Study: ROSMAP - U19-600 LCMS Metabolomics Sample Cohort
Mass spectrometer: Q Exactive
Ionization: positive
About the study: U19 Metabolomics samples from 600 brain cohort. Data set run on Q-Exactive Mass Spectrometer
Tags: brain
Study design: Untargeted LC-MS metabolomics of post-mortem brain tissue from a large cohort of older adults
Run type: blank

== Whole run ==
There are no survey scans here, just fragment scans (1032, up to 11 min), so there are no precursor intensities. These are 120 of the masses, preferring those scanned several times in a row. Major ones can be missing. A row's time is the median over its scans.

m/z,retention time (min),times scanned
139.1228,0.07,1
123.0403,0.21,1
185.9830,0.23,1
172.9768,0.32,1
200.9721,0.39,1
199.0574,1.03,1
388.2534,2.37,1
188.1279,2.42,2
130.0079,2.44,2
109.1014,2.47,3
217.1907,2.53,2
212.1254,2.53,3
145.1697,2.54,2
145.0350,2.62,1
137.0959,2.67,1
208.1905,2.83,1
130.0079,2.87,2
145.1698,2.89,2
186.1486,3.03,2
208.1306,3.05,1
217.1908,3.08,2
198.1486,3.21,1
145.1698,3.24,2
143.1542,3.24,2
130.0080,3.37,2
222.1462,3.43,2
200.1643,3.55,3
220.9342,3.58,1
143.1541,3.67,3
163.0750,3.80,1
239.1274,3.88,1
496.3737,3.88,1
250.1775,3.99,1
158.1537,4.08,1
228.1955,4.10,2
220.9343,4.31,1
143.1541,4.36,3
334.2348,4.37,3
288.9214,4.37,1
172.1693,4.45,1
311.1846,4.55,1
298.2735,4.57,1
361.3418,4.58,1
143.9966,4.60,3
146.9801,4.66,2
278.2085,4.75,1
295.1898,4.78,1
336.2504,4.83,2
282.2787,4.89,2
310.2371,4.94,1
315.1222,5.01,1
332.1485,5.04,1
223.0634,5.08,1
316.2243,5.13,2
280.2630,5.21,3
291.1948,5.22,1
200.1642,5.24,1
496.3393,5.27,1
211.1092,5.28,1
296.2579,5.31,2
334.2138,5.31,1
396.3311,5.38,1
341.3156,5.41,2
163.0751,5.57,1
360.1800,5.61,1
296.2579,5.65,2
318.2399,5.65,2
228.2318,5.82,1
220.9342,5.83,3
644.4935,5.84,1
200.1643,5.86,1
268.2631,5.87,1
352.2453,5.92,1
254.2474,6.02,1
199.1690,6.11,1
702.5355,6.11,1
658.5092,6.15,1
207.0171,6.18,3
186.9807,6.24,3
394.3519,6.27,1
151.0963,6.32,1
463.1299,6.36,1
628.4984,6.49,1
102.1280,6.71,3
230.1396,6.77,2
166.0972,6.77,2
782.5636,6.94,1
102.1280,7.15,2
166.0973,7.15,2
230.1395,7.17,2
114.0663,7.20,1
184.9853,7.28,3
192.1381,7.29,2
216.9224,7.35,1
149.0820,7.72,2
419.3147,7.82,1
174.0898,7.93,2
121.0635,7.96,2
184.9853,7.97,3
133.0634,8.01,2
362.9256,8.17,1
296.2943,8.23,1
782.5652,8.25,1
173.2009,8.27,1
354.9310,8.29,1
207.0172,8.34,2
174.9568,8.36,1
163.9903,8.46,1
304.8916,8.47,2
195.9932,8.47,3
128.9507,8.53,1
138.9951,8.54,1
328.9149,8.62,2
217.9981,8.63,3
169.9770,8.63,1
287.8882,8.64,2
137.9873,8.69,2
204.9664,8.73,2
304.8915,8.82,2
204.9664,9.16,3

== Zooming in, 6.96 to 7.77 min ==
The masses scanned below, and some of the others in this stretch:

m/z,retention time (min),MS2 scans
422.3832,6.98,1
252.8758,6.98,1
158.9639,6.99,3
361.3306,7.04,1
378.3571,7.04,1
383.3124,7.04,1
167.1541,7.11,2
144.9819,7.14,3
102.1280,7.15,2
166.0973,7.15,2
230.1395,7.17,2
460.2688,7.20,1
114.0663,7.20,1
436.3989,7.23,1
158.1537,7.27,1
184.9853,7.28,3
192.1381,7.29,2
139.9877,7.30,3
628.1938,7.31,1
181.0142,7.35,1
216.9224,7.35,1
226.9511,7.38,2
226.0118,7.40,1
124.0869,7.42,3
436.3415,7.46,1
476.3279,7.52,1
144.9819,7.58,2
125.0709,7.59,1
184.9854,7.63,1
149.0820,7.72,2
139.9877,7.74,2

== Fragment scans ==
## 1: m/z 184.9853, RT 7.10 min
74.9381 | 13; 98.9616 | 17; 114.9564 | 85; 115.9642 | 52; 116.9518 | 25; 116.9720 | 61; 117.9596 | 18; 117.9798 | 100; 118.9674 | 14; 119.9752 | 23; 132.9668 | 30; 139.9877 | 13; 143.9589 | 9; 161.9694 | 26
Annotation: Reads as inorganic or metal-containing ion.

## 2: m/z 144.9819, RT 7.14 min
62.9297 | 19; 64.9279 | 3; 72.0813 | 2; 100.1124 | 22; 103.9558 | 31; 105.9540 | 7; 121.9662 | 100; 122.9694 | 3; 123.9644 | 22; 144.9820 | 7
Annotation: Reads as inorganic or metal-containing ion.

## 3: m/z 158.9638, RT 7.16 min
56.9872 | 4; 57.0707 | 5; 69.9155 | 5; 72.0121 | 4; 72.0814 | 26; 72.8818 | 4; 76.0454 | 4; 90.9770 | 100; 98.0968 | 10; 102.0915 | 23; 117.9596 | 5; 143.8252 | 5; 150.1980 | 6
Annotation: Reads as salt cluster ion. This scan alone may not settle the call.

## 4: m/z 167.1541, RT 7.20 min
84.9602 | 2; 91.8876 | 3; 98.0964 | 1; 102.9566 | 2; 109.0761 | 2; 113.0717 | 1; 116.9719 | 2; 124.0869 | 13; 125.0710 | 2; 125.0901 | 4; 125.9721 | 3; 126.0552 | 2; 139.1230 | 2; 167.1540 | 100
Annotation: Ion formula probably C10H19N2+. This scan alone may not settle the call.

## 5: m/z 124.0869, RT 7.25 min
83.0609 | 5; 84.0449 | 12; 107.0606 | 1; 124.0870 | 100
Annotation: The ion is C6H10N3+.

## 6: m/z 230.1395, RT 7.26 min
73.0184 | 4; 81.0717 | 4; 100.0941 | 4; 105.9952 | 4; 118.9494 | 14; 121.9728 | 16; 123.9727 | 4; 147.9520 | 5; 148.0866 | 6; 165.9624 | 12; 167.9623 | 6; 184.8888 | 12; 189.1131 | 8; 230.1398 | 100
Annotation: Ion formula probably C12H16N5+. This scan alone may not settle the call.

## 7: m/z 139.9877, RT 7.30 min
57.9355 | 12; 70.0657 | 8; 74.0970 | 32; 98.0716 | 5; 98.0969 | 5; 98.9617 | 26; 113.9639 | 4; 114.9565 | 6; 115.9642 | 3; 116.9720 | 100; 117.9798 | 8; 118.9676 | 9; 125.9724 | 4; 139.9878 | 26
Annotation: Reads as inorganic or metal-containing ion.

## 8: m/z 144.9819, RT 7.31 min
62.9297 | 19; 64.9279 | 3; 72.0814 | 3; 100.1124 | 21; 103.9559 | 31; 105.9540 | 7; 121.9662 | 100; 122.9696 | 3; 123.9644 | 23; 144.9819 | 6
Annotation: Reads as inorganic or metal-containing ion.

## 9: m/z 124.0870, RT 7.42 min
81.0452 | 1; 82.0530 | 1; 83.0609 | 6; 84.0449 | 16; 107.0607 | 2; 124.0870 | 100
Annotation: The ion is C6H10N3+.

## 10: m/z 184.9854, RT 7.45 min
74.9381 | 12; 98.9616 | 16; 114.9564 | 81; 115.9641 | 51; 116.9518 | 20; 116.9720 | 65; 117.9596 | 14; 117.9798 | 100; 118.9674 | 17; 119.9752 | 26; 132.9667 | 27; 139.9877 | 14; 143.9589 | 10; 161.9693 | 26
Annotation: Reads as inorganic or metal-containing ion.

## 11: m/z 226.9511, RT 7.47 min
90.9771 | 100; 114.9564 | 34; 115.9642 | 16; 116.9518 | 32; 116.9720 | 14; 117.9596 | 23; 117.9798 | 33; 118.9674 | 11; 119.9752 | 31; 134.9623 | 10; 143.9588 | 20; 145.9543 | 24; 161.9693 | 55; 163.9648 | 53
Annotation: Reads as salt cluster ion.

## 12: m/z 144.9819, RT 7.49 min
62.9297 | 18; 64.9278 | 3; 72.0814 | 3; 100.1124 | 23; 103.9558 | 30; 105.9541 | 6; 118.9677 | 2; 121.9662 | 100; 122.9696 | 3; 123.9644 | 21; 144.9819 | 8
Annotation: Reads as inorganic or metal-containing ion.

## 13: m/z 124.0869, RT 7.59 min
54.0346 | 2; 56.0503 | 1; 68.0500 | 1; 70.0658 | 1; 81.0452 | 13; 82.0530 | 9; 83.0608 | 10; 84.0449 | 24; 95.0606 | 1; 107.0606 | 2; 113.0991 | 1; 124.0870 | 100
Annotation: The ion is C6H10N3+.
Assigned peaks: 124.0870: C6H10N3+ precursor | 107.0606: C6H7N2+ (NH3 lost) | 83.0608: C4H7N2+ (C2H3N lost) | 81.0452: C4H5N2+ (C2H5N lost) | 56.0503: C3H6N+ (C3H4N2 lost) | 54.0346: C3H4N+ (C3H6N2 lost)

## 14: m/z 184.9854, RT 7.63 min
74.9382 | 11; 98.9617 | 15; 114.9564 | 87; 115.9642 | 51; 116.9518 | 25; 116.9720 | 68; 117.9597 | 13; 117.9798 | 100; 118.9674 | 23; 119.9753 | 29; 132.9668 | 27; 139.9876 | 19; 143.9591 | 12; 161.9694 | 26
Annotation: Reads as inorganic or metal-containing ion.

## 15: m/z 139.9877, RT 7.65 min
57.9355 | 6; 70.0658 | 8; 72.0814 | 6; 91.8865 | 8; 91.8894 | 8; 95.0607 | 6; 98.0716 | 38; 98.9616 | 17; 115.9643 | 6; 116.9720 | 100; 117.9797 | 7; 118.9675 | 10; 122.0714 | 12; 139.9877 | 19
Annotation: Reads as inorganic or metal-containing ion.

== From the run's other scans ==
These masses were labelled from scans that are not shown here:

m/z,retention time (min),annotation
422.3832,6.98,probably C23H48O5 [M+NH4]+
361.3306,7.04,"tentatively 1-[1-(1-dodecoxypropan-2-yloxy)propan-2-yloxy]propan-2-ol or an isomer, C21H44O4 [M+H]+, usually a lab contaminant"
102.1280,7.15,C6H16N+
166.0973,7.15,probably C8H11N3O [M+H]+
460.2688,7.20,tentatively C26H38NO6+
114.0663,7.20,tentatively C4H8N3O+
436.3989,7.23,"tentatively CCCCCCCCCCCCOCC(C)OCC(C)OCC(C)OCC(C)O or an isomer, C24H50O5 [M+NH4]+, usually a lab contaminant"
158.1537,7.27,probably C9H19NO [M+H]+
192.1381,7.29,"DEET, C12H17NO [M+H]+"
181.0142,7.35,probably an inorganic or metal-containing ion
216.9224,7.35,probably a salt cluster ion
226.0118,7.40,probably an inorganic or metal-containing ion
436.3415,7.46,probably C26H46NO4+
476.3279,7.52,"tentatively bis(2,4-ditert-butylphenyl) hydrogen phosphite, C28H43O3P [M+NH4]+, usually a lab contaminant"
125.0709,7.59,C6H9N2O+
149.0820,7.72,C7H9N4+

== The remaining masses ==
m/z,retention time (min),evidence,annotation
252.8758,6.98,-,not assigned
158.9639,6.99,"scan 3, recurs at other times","probably a salt cluster ion (perhaps background, or a peak's tail)"
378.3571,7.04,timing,"probably [M+NH4]+ of the molecule that gives 361.3306 (C21H44O4), usually a lab contaminant"
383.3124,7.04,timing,"probably [M+Na]+ of the molecule that gives 361.3306 (C21H44O4), usually a lab contaminant"
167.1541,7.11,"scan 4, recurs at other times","tentatively C10H19N2+ (perhaps background, or a peak's tail)"
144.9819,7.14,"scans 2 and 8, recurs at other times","probably an inorganic or metal-containing ion (perhaps background, or a peak's tail)"
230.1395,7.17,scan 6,tentatively C12H16N5+
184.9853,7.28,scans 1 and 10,probably an inorganic or metal-containing ion
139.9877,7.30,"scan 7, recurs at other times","probably an inorganic or metal-containing ion (perhaps background, or a peak's tail)"
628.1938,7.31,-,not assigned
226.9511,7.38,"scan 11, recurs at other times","probably a salt cluster ion (perhaps background, or a peak's tail)"
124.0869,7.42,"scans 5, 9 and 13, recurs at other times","probably C6H10N3+ (perhaps background, or a peak's tail)"
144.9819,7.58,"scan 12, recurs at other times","probably an inorganic or metal-containing ion (perhaps background, or a peak's tail)"
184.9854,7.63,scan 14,probably an inorganic or metal-containing ion
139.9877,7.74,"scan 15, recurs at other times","probably an inorganic or metal-containing ion (perhaps background, or a peak's tail)"

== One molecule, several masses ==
- At 7.04 min, 3 masses probably come from one molecule, tentatively 1-[1-(1-dodecoxypropan-2-yloxy)propan-2-yloxy]propan-2-ol or an isomer (C21H44O4), usually a lab contaminant: 361.3306 [M+H]+, 383.3124 [M+Na]+ and 378.3571 [M+NH4]+.